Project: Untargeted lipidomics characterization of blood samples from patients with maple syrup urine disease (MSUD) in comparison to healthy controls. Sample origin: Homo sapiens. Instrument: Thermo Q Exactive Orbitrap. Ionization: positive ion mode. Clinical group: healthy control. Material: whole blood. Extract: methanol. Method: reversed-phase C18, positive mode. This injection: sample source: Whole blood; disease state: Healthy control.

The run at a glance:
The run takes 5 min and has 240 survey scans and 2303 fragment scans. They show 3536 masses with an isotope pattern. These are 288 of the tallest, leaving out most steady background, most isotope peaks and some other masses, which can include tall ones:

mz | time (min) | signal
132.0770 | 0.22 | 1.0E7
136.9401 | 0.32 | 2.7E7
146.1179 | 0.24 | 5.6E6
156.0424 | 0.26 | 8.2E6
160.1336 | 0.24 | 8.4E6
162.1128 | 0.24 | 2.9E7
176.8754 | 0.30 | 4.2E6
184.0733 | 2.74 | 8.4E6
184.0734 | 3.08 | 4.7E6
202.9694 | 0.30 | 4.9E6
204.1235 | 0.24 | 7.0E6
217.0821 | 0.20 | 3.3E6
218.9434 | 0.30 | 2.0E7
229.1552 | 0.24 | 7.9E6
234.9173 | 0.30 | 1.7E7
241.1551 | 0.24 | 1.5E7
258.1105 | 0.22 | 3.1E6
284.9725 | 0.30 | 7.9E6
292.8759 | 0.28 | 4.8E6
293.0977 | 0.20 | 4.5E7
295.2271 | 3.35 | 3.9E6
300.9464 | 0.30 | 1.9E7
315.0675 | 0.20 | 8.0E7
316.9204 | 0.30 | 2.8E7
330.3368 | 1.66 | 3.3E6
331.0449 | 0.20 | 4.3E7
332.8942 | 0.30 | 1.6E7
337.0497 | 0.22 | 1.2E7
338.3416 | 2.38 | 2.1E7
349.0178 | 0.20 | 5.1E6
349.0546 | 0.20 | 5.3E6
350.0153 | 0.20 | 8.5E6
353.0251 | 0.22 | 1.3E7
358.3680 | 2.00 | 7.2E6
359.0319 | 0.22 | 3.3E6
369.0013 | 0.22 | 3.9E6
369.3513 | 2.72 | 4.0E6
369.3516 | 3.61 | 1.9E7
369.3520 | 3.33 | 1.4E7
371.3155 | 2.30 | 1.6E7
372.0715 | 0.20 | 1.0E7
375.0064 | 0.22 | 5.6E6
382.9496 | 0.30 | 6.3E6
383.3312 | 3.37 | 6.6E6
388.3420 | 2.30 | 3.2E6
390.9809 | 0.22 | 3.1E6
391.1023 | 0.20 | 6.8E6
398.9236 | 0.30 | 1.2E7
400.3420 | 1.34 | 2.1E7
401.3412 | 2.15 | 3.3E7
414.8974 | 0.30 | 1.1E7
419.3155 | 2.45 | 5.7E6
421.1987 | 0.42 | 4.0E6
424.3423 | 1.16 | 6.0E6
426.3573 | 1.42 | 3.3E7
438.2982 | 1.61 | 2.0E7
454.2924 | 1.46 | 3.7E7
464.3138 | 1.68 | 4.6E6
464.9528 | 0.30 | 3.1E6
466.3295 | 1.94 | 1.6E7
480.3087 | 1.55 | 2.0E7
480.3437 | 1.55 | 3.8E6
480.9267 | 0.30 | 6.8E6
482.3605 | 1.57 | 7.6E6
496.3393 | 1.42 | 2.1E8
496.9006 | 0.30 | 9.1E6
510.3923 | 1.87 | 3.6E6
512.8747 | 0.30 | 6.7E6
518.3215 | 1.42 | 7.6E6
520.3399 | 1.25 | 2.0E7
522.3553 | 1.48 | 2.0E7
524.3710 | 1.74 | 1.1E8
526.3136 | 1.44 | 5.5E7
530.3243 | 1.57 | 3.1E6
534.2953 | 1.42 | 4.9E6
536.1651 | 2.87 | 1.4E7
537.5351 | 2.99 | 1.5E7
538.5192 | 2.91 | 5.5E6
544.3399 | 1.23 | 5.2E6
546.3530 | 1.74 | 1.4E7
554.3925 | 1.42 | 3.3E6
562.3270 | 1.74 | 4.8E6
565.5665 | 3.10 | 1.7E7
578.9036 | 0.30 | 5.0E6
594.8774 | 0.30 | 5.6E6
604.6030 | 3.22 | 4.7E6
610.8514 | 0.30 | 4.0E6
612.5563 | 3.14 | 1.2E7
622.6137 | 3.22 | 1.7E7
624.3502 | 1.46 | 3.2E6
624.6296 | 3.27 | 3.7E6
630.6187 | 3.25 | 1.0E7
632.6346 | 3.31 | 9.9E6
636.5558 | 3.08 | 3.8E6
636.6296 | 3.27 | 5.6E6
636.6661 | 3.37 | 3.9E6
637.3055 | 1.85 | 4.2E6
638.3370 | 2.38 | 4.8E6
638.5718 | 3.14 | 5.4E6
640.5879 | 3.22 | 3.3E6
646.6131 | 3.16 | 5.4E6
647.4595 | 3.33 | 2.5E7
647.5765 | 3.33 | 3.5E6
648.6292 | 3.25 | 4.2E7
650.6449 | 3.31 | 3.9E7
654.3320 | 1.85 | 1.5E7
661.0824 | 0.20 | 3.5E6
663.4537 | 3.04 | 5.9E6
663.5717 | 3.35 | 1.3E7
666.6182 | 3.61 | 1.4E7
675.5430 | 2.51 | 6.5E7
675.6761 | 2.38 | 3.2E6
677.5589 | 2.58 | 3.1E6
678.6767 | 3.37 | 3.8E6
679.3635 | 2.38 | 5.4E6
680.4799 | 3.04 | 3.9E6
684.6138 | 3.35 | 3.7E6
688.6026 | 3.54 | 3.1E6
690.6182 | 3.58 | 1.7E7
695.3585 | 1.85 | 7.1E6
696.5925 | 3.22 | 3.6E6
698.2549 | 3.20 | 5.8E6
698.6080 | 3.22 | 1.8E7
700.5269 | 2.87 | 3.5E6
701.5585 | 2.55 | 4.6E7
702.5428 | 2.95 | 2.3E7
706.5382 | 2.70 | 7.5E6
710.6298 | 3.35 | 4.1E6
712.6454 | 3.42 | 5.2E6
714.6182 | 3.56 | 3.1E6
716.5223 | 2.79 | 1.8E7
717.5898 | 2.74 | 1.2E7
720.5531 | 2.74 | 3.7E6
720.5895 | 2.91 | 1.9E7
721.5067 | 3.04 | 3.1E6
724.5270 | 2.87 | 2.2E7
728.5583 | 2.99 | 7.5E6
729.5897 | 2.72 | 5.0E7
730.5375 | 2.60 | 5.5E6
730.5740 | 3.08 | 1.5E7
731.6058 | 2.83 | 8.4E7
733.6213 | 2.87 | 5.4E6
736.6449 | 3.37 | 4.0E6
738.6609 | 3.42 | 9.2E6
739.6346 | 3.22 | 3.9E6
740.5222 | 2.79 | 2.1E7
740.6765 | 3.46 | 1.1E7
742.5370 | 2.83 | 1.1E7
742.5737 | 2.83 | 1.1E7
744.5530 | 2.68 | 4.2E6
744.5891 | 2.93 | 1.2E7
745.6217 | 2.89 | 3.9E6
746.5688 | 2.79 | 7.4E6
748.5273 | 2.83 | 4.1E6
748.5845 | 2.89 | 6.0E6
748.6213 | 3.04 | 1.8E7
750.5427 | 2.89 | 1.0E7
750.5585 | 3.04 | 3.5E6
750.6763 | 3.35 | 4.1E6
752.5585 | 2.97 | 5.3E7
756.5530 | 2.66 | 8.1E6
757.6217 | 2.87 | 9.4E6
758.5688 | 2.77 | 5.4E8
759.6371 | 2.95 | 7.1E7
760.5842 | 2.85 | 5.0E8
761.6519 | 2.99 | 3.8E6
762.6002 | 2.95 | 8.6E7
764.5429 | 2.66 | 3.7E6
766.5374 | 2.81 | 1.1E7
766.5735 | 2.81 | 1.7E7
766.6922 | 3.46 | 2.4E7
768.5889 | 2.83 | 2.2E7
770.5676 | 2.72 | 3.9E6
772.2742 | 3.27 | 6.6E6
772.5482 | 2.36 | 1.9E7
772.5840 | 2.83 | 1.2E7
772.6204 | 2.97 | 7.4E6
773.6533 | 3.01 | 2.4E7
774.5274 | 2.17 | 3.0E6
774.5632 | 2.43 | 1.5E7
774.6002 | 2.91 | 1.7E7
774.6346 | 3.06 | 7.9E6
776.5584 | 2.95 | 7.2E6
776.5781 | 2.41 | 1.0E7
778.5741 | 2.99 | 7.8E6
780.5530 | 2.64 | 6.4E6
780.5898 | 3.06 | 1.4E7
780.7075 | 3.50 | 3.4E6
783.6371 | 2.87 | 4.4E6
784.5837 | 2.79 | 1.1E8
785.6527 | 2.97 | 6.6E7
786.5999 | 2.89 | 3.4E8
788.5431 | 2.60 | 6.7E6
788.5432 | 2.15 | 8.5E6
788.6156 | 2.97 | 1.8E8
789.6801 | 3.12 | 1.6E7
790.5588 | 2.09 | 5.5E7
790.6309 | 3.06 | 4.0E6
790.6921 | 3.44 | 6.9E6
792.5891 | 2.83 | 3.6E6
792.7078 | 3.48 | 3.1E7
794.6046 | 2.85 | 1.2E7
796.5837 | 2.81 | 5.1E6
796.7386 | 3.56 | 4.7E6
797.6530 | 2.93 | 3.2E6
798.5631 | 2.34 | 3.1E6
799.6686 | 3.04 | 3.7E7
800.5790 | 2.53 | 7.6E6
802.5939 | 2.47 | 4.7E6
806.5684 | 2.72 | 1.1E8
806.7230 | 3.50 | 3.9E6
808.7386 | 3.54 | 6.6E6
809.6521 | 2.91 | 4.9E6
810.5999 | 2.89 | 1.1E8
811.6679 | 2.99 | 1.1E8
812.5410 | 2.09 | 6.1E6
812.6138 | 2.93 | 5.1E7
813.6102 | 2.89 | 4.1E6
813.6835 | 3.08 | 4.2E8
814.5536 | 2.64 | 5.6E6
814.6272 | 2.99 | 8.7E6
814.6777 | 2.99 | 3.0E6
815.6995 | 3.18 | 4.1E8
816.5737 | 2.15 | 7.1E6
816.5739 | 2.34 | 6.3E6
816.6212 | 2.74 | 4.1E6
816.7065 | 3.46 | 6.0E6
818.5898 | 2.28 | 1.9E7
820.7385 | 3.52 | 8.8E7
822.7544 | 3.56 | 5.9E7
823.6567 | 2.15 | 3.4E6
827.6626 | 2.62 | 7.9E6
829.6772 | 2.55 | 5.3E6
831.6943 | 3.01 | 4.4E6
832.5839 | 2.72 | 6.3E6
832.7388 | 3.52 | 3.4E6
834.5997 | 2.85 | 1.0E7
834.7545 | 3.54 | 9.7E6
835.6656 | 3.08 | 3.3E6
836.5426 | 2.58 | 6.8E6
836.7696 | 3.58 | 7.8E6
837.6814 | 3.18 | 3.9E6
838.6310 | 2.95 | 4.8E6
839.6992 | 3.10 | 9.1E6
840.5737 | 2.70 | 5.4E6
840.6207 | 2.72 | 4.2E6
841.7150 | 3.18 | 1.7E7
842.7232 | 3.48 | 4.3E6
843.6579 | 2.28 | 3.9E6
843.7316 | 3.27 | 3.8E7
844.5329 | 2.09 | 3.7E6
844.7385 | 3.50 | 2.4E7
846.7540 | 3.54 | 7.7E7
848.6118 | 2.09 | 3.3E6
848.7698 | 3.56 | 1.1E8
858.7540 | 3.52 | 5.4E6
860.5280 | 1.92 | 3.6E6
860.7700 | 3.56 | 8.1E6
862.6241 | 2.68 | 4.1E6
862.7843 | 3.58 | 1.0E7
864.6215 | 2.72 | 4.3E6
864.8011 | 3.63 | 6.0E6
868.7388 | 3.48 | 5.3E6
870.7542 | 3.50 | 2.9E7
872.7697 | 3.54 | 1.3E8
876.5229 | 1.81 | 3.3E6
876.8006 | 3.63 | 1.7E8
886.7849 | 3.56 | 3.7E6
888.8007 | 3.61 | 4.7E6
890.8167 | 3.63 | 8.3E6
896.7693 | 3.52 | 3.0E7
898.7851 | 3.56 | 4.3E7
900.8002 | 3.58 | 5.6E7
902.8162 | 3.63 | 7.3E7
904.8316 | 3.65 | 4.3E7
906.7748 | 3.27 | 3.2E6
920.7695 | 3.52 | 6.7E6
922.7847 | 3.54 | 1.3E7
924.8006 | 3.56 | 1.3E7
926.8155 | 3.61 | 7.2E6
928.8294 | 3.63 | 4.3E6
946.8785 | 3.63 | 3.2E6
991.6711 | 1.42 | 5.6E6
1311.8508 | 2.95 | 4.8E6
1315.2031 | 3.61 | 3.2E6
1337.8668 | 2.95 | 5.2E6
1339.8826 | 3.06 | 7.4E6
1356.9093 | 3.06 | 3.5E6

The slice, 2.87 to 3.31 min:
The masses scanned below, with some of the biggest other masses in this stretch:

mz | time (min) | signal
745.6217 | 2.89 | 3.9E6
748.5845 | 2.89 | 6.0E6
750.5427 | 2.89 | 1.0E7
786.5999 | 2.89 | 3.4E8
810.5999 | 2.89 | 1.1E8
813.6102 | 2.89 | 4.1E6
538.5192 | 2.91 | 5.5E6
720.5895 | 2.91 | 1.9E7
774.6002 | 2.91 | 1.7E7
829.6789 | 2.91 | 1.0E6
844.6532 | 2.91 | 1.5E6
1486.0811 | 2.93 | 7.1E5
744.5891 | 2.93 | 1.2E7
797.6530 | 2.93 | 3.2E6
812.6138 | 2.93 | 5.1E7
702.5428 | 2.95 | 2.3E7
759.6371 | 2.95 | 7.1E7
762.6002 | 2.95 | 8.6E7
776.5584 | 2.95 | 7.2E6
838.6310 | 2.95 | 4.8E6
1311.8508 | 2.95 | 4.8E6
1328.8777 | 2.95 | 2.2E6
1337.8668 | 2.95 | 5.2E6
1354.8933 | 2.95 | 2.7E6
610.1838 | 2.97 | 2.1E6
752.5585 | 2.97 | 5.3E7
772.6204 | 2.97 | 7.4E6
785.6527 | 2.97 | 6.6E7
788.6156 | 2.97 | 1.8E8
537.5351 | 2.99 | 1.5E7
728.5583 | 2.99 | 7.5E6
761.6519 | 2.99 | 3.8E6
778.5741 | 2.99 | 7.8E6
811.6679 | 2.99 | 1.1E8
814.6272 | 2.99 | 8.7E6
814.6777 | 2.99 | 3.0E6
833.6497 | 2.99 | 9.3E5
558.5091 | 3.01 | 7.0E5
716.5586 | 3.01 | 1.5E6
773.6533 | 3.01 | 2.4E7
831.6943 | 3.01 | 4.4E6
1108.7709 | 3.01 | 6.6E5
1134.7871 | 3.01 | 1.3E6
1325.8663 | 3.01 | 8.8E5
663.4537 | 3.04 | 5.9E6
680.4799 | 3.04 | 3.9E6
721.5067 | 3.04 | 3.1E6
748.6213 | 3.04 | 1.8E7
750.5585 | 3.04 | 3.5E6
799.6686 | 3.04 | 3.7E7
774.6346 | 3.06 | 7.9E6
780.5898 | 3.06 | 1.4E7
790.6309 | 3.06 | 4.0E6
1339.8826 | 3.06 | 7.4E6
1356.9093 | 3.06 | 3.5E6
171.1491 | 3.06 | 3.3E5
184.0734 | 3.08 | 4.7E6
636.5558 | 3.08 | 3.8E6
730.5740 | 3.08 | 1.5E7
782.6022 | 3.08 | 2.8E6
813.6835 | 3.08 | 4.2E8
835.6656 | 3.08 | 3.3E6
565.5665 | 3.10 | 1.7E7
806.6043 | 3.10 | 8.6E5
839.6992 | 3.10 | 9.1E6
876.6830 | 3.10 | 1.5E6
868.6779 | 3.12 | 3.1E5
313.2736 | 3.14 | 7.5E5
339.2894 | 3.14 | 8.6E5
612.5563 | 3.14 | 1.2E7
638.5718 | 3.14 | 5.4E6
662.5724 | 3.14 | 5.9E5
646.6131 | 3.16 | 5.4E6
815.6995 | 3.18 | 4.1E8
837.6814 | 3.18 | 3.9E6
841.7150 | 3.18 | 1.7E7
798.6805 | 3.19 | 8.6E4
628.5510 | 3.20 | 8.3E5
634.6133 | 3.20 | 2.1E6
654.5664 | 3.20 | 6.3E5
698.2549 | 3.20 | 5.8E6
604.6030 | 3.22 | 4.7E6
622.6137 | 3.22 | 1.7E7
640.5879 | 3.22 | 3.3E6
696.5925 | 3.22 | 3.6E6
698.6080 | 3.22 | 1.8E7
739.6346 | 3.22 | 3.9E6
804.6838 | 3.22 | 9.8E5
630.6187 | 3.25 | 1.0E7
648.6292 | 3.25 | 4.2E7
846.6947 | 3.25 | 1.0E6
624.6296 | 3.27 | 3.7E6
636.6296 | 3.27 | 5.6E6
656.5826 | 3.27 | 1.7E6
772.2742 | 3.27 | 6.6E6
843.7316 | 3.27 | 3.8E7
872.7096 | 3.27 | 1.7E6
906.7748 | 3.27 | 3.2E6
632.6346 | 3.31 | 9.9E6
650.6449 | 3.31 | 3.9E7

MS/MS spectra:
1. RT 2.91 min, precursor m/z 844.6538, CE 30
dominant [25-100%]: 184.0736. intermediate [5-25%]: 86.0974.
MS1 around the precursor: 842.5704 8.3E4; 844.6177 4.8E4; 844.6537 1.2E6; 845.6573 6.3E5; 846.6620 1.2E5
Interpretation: Best ion formula, uncertain: C49H92NNaO6P+. Another ion of the same compound would help confirm this. Confidence 0.73.

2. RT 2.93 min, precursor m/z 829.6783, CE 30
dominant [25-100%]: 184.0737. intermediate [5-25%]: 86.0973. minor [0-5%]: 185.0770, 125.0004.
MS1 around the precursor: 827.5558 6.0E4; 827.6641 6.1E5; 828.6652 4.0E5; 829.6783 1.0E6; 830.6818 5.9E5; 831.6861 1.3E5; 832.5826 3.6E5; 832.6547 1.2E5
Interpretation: Assigned ions: 184.0737 C5H15NO4P+, 125.0004 C2H6O4P+, 86.0973 C5H12N+. Best ion formula, uncertain: C47H94N2O7P+. Confidence 0.64.

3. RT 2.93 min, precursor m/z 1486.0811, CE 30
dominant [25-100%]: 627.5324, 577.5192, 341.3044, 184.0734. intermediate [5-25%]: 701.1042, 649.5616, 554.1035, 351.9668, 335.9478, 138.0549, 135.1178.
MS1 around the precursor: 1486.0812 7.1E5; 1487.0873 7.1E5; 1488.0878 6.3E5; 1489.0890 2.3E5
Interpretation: Ion formula C80H156N2NaO16P2+; adduct and structure open. Another ion of the same compound would help confirm this.

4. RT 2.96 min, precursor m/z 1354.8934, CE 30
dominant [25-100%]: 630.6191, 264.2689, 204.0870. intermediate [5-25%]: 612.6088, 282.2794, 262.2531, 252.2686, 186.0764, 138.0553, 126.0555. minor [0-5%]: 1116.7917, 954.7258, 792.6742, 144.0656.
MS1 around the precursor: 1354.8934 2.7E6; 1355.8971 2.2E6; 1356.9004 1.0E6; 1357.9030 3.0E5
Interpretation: Ion formula C68H128N3O23+; adduct and structure open. Another ion of the same compound would help confirm this.

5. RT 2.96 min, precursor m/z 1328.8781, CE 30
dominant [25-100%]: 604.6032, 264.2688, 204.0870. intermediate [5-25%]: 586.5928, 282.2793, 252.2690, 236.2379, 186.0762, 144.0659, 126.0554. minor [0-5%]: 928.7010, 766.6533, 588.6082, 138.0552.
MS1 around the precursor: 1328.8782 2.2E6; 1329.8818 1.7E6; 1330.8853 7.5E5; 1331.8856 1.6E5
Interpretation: Ion formula C66H126N3O23+; adduct and structure open. Another ion of the same compound would help confirm this.

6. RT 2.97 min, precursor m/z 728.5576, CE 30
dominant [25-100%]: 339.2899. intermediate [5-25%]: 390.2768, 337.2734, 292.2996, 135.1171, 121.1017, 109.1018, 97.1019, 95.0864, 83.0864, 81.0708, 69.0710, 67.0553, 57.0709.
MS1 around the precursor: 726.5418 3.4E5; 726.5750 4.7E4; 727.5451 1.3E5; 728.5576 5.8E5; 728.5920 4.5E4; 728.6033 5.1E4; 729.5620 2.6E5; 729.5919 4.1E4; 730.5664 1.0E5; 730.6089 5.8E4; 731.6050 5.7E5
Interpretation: Assigned ions: 95.0864 C7H11+, 83.0864 C6H11+, 69.0710 C5H9+. Ion formula C41H79NO7P+; adduct and structure open.

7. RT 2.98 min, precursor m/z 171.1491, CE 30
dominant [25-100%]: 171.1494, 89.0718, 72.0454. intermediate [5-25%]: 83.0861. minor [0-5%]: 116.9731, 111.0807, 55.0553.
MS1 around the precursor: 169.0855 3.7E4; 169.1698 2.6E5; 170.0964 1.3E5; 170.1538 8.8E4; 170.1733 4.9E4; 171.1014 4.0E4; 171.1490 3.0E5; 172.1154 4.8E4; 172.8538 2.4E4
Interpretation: Fragments: 89.0718 C3H9N2O+, 83.0861 C6H11+, 72.0454 C3H6NO+. C9H19N2O+; most likely C9H18N2O as [M+H]+. No structure assigned. Confidence 0.90.
Candidates for C9H18N2O [M+H]+, with the chance of each: 3-Cyclohexyl-1,1-dimethylurea, CN(C)C(=O)NC1CCCCC1: 0.28; other: 0.72

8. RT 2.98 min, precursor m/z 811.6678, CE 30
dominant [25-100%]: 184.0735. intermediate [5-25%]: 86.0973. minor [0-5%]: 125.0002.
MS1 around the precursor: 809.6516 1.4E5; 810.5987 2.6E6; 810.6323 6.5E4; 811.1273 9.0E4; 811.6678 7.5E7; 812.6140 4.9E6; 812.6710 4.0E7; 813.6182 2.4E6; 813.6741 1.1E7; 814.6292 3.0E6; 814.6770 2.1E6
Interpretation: Level 3: SM 42:3;O2 | C47H91N2O6P | [M+H]+.

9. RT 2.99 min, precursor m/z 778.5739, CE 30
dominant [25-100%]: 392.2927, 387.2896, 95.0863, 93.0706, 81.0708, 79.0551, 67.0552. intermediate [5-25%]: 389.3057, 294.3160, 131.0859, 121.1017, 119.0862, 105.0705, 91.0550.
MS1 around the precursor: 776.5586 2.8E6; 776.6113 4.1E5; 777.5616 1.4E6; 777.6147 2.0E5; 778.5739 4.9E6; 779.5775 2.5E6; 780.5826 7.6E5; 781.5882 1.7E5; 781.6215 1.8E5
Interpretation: Assigned ions: 95.0863 C7H11+, 93.0706 C7H9+, 91.0550 C7H7+, 81.0708 C6H9+, 79.0551 C6H7+, 67.0552 C5H7+. Ion formula C45H81NO7P+; adduct and structure open. Confidence 1.00.

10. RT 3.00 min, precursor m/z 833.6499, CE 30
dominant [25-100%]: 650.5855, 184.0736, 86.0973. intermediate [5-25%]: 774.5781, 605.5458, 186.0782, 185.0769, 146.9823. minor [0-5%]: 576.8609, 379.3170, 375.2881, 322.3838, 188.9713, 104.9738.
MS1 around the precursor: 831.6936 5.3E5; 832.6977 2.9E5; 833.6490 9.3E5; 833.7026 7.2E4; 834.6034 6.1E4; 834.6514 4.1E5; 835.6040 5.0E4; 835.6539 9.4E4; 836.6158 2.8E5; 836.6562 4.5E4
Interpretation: Appears at about the same time as scan 8, and the two masses fit one molecule, C47H91N2O6P, as [M+H]+ there and [M+Na]+ here. The ion is then C47H91N2NaO6P+.

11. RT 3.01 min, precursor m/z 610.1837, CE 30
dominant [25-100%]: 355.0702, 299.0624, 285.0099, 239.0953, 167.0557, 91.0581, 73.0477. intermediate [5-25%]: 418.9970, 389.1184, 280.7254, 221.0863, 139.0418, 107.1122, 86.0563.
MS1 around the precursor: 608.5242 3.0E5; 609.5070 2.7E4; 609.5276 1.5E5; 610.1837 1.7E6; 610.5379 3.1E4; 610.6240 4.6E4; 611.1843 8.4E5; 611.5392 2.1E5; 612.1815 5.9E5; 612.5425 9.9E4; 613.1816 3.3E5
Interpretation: Likely siloxane background ion. Confidence 0.95.

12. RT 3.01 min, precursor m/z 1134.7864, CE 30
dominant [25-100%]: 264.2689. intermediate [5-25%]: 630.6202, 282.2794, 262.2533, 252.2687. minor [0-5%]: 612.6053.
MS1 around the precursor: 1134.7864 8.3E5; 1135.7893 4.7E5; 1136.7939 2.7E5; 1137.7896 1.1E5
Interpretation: Ion formula C60H112NO18+; adduct and structure open. A better scan would help confirm this.

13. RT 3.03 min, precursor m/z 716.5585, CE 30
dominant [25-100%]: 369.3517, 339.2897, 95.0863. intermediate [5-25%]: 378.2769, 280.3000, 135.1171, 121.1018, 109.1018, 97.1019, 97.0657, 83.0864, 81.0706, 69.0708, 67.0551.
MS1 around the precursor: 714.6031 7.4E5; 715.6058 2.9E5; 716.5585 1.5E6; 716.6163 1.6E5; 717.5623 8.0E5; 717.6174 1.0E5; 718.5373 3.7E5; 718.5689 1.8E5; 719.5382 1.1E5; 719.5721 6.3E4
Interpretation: Fragments: 121.1018 C9H13+, 97.1019 C7H13+, 95.0863 C7H11+. Ion formula C40H79NO7P+; adduct and structure open. Confidence 0.92. Class: Glycerophospholipids.

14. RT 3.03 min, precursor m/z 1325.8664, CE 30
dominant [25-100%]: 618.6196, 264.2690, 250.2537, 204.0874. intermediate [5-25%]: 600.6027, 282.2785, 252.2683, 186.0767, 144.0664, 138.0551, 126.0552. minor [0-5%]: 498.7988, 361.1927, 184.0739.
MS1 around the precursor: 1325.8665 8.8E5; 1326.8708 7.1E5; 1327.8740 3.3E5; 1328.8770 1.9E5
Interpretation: Best ion formula, uncertain: C67H125N2O23+. A better scan would help confirm this.

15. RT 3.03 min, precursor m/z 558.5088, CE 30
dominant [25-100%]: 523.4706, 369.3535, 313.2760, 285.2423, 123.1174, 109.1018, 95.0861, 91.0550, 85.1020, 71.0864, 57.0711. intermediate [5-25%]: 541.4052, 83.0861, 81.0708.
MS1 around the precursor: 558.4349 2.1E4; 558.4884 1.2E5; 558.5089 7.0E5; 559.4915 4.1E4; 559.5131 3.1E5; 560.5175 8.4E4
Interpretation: Assigned product ions: 313.2760 C19H37O3+, 109.1018 C8H13+, 95.0861 C7H11+, 85.1020 C6H13+, 71.0864 C5H11+, 57.0711 C4H9+. Ion formula C33H68NO5+; adduct and structure open. Confidence 1.00.

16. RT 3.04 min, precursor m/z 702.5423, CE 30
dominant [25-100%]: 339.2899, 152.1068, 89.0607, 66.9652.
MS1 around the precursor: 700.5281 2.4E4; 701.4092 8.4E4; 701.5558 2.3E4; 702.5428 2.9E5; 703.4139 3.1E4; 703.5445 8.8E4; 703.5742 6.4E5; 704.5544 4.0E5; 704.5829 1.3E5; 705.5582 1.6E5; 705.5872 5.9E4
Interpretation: Best ion formula, uncertain: C39H77NO7P+. A better scan would help confirm this.

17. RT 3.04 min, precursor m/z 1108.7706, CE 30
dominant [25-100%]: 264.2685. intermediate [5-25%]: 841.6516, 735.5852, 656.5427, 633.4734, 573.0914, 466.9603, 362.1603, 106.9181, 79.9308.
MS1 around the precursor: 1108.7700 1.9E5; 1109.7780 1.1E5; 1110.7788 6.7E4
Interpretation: Best ion formula, uncertain: C58H110NO18+.

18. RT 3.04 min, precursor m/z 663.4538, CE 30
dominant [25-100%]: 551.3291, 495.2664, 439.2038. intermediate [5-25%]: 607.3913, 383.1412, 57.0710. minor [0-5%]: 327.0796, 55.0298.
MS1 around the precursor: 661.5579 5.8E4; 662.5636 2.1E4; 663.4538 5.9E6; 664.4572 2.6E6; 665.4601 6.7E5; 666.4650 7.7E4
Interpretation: Ion formula C42H64O4P+; adduct and structure open. A better scan would help confirm this.

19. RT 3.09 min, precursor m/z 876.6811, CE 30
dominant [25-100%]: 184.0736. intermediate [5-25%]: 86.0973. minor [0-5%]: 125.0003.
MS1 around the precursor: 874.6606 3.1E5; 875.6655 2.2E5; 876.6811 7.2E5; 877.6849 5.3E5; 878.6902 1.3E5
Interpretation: Assigned product ions: 184.0736 C5H15NO4P+, 86.0973 C5H12N+. Lipid: PC O-44:6 (C52H94NO7P, [M+H]+).

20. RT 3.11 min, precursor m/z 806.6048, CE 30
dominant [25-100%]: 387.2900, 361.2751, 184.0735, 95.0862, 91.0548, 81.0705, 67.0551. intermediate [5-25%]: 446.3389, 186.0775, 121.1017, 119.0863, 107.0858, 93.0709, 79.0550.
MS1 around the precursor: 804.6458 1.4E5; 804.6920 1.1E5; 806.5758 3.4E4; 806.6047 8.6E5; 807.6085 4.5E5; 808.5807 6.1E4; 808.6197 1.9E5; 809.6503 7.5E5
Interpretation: Fragments: 361.2751 C23H37O3+, 95.0862 C7H11+, 93.0709 C7H9+, 91.0548 C7H7+, 81.0705 C6H9+, 67.0551 C5H7+. Best ion formula, uncertain: C47H85NO7P+. Confidence 0.53.

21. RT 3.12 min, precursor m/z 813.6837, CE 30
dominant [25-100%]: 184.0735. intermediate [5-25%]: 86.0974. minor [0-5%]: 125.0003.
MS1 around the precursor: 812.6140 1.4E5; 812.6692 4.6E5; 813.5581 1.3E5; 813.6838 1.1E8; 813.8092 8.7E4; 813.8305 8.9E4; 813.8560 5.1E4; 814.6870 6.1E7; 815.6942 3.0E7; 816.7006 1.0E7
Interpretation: Ion formula C47H94N2O6P+; adduct and structure open.

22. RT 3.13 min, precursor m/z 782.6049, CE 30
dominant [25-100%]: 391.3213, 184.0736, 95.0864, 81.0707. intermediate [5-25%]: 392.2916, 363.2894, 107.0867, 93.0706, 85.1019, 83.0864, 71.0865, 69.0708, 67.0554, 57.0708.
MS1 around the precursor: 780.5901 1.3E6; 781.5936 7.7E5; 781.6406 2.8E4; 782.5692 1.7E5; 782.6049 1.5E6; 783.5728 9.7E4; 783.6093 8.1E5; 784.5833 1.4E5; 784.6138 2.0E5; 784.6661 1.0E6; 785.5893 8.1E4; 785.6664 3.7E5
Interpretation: Peaks explained: 184.0736 C5H15NO4P+, 95.0864 C7H11+. Ion formula C45H85NO7P+; adduct and structure open. Confidence 0.97.

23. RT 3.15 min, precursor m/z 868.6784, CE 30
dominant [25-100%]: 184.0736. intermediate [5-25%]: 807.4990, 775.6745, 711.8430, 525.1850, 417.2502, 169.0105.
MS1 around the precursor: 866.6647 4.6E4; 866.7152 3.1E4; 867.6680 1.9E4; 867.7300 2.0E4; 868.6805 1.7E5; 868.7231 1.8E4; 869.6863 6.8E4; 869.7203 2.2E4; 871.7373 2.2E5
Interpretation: phosphatidylcholine; PC 42:3; C50H94NO8P; [M+H]+.

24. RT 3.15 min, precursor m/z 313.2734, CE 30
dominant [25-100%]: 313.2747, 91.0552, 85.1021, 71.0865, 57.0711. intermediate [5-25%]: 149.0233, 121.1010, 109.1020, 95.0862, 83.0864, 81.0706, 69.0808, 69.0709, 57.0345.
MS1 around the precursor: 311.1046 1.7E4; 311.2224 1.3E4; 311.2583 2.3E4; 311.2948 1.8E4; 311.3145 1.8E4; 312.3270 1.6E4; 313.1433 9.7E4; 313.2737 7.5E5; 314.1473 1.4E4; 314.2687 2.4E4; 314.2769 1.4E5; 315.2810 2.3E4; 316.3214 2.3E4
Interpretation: Peaks explained: 95.0862 C7H11+, 91.0552 C7H7+, 85.1021 C6H13+, 81.0706 C6H9+, 71.0865 C5H11+, 57.0711 C4H9+. Ion formula C19H37O3+; adduct and structure open. Confidence 1.00.

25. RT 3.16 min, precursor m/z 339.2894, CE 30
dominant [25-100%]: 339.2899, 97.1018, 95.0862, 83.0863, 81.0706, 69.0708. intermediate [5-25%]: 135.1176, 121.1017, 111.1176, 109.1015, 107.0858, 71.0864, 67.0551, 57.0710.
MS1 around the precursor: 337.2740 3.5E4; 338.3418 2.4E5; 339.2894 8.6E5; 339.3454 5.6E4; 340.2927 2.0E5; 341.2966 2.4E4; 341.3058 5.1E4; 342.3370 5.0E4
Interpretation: Assigned ions: 95.0862 C7H11+, 83.0863 C6H11+, 69.0708 C5H9+. Ion formula C21H39O3+; adduct and structure open. Possibly formed in the source. Confidence 1.00.

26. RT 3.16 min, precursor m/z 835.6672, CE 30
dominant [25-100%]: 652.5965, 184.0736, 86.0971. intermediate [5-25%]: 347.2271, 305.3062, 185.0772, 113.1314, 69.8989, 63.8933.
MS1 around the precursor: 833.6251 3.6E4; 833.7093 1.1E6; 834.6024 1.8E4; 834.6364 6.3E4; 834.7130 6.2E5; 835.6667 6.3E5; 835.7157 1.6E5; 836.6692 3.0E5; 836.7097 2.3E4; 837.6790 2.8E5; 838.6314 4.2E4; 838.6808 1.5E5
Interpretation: Ion formula C47H93N2NaO6P+; adduct and structure open. Another ion of the same compound would help confirm this. Confidence 0.98.

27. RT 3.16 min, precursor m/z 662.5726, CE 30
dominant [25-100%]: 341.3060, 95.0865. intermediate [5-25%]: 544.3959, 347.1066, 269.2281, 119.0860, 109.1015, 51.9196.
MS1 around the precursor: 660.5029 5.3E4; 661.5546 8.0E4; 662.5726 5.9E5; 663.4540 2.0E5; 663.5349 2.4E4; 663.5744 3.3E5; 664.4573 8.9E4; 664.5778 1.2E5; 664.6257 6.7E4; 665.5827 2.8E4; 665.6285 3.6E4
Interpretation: Peaks explained: 341.3060 C21H41O3+, 269.2281 C20H29+, 119.0860 C9H11+, 109.1015 C8H13+, 95.0865 C7H11+. C41H76NO5+; most likely C41H72O5 as [M+NH4]+. No structure assigned. Confidence 0.92.

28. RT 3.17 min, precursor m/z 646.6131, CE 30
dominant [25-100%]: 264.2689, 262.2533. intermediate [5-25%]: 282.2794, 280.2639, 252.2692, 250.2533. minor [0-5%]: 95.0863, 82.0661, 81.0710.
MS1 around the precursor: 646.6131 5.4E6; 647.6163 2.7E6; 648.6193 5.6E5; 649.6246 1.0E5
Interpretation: [M+H]+ of Cer 42:3;O2, C42H79NO3 (rule-based lipid annotation). Only the total of carbons and double bonds is known.

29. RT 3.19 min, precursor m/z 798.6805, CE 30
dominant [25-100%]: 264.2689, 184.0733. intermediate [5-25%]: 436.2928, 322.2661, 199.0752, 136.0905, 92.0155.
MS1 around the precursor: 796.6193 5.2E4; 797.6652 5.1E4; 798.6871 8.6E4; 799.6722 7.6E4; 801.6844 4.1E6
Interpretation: hexosylceramide; HexCer 18:1;O2/23:0; C47H91NO8; [M+H]+. Double-bond positions are not determined.

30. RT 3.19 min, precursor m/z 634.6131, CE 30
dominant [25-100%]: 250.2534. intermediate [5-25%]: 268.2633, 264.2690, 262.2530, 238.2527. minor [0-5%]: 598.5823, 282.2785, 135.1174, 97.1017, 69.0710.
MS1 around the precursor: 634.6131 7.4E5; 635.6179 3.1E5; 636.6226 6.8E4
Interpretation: C41H80NO3+; most likely C41H79NO3 as [M+H]+. No structure assigned. Confidence 0.94.

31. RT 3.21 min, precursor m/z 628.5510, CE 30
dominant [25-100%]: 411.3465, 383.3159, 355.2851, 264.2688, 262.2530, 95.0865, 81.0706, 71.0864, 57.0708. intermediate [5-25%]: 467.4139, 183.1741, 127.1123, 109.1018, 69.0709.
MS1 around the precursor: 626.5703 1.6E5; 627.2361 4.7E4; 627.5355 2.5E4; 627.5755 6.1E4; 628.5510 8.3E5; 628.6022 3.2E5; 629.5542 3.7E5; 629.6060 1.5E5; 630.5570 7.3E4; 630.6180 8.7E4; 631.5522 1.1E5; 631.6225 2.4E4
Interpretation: Peaks explained: 355.2851 C21H39O4+, 57.0708 C4H9+. triacylglycerol; TG 34:0; C37H70O6; [M+NH4]+. Only the total of carbons and double bonds is known.

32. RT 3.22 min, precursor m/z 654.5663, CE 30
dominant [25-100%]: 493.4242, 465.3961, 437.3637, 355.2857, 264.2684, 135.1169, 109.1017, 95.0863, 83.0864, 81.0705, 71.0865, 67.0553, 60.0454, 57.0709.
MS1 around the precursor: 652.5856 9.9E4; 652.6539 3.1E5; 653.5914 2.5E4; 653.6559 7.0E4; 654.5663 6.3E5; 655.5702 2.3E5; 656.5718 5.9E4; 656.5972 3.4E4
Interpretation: Fragments: 355.2857 C21H39O4+, 95.0863 C7H11+, 71.0865 C5H11+, 57.0709 C4H9+. Best ion formula, uncertain: C39H76NO6+. Confidence 0.74.

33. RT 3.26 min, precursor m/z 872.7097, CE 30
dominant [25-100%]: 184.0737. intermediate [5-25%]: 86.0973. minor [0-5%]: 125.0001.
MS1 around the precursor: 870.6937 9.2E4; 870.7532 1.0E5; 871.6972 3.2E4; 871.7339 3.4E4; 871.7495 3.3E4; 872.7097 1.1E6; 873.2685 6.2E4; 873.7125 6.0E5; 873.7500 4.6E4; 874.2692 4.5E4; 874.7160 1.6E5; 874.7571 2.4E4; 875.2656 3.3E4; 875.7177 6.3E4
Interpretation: Assigned ions: 184.0737 C5H15NO4P+, 86.0973 C5H12N+. C50H99NO8P+; most likely C50H98NO8P as [M+H]+. No structure assigned. Confidence 1.00.

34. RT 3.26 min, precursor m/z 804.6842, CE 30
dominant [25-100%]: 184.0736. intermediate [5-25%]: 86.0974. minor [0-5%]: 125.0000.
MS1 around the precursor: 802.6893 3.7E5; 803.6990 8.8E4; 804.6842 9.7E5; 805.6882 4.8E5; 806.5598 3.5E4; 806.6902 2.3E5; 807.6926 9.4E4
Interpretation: Assigned product ions: 184.0736 C5H15NO4P+, 86.0974 C5H12N+. Level 3: PC O-38:0 | C46H94NO7P | [M+H]+.

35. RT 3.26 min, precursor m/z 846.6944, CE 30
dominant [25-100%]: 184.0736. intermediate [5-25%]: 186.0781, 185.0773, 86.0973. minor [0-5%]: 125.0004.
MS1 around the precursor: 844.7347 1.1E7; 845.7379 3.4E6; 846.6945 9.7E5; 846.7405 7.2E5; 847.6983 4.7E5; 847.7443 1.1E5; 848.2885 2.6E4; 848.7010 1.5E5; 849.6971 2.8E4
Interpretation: Fragments: 184.0736 C5H15NO4P+, 86.0973 C5H12N+. [M+H]+ of PC 40:0, C48H96NO8P (rule-based lipid annotation). Sum composition; the individual chains are not resolved.

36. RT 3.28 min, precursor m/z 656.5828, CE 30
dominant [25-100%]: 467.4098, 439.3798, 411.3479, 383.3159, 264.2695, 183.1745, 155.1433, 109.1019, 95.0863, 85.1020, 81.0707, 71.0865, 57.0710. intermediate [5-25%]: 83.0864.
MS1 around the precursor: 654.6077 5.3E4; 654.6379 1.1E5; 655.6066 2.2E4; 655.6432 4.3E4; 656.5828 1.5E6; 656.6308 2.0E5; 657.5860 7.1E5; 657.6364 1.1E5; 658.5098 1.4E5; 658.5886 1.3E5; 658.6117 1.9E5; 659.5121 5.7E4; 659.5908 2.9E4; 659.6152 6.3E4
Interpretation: Fragment formulas: 439.3798 C27H51O4+, 71.0865 C5H11+, 57.0710 C4H9+. Ion formula C39H78NO6+; adduct and structure open. Confidence 1.00.

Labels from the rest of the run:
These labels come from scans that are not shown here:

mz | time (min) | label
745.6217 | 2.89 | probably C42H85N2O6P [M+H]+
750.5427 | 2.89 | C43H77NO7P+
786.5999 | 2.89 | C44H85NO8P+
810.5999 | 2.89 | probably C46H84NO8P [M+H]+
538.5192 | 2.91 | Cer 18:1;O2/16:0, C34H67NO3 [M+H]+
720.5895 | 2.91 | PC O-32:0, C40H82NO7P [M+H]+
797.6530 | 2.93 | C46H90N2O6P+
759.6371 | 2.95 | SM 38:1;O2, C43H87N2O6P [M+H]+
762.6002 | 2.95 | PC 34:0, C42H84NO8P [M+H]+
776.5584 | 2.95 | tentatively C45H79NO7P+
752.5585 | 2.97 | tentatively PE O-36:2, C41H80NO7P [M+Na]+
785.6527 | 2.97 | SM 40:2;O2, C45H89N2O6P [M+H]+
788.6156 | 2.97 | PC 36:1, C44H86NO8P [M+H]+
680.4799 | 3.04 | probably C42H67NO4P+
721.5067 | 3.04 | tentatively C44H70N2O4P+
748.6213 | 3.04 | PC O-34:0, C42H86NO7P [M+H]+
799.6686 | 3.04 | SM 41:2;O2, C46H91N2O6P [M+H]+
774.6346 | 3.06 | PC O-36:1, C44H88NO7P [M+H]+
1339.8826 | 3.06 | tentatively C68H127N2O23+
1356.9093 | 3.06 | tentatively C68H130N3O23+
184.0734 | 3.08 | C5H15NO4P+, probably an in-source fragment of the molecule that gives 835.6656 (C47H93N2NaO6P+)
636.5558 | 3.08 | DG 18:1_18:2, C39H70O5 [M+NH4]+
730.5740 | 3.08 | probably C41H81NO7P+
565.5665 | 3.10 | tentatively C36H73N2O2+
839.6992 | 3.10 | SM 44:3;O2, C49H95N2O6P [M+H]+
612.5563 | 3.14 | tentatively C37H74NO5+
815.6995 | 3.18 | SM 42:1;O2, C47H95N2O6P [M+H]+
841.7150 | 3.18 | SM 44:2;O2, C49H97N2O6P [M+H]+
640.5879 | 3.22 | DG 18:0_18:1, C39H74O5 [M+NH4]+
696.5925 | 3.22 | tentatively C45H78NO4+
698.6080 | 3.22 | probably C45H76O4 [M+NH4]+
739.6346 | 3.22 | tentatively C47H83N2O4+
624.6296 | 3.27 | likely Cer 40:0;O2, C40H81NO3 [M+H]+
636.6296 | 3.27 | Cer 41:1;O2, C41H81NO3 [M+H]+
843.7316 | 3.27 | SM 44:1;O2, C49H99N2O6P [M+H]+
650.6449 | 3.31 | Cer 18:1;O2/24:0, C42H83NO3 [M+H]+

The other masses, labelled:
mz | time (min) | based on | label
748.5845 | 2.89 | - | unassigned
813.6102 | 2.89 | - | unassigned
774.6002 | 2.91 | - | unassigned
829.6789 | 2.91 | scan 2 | tentatively C47H94N2O7P+
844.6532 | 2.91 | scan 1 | tentatively C49H92NNaO6P+
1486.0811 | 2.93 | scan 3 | probably C80H156N2NaO16P2+
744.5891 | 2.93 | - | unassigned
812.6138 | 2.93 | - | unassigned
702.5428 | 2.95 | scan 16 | tentatively C39H77NO7P+
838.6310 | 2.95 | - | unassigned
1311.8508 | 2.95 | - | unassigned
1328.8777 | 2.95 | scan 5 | probably C66H126N3O23+
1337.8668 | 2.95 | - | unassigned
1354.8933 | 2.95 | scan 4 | probably C68H128N3O23+
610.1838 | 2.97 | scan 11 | probably a siloxane background ion
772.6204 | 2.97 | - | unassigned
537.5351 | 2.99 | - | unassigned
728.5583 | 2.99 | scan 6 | probably C41H79NO7P+
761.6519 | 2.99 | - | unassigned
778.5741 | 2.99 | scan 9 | C45H81NO7P+
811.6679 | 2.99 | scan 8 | SM 42:3;O2, C47H91N2O6P [M+H]+
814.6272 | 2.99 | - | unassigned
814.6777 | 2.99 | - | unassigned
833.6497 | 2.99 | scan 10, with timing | probably [M+Na]+ of the molecule that gives 811.6679 (SM 42:3;O2)
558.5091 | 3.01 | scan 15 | C33H68NO5+
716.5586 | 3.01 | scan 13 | C40H79NO7P+
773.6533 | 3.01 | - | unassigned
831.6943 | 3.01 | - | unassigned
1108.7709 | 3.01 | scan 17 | tentatively C58H110NO18+
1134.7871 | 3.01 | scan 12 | probably C60H112NO18+
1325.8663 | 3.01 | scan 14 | tentatively C67H125N2O23+
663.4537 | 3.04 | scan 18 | probably C42H64O4P+
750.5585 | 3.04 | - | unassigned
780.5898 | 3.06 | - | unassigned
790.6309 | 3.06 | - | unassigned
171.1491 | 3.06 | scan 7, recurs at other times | probably C9H18N2O [M+H]+ (perhaps background, or a peak's tail)
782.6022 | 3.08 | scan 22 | C45H85NO7P+
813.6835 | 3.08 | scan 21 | probably C47H94N2O6P+
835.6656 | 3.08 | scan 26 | probably C47H93N2NaO6P+
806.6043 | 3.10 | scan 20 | tentatively C47H85NO7P+
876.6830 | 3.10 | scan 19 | PC O-44:6, C52H94NO7P [M+H]+
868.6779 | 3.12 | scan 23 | PC 42:3, C50H94NO8P [M+H]+
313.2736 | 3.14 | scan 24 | C19H37O3+
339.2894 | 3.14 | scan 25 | C21H39O3+
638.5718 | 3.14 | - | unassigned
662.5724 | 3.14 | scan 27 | probably C41H72O5 [M+NH4]+
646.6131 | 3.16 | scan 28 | Cer 42:3;O2, C42H79NO3 [M+H]+
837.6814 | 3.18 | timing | probably [M+Na]+ of the molecule that gives 815.6995 (SM 42:1;O2)
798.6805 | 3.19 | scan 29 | HexCer 18:1;O2/23:0, C47H91NO8 [M+H]+
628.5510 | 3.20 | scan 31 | TG 34:0, C37H70O6 [M+NH4]+
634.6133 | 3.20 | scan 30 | probably C41H79NO3 [M+H]+
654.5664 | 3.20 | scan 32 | tentatively C39H76NO6+
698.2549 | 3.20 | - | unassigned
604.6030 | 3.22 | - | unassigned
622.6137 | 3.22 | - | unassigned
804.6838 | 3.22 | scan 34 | PC O-38:0, C46H94NO7P [M+H]+
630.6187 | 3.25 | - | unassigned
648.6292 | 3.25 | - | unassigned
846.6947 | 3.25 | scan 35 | PC 40:0, C48H96NO8P [M+H]+
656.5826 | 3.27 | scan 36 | C39H78NO6+
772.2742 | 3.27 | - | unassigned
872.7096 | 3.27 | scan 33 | probably C50H98NO8P [M+H]+
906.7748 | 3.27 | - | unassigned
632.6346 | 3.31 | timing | probably [M+H-H2O]+ of the molecule that gives 650.6449 (Cer 18:1;O2/24:0)

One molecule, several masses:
- At 2.99 min, 2 masses probably come from one molecule, SM 42:3;O2 (C47H91N2O6P): 811.6679 [M+H]+ and 833.6497 [M+Na]+.
- At 3.18 min, 2 masses probably come from one molecule, SM 42:1;O2 (C47H95N2O6P): 815.6995 [M+H]+ and 837.6814 [M+Na]+.
- At 3.31 min, 2 masses probably come from one molecule, Cer 18:1;O2/24:0 (C42H83NO3): 650.6449 [M+H]+ and 632.6346 [M+H-H2O]+.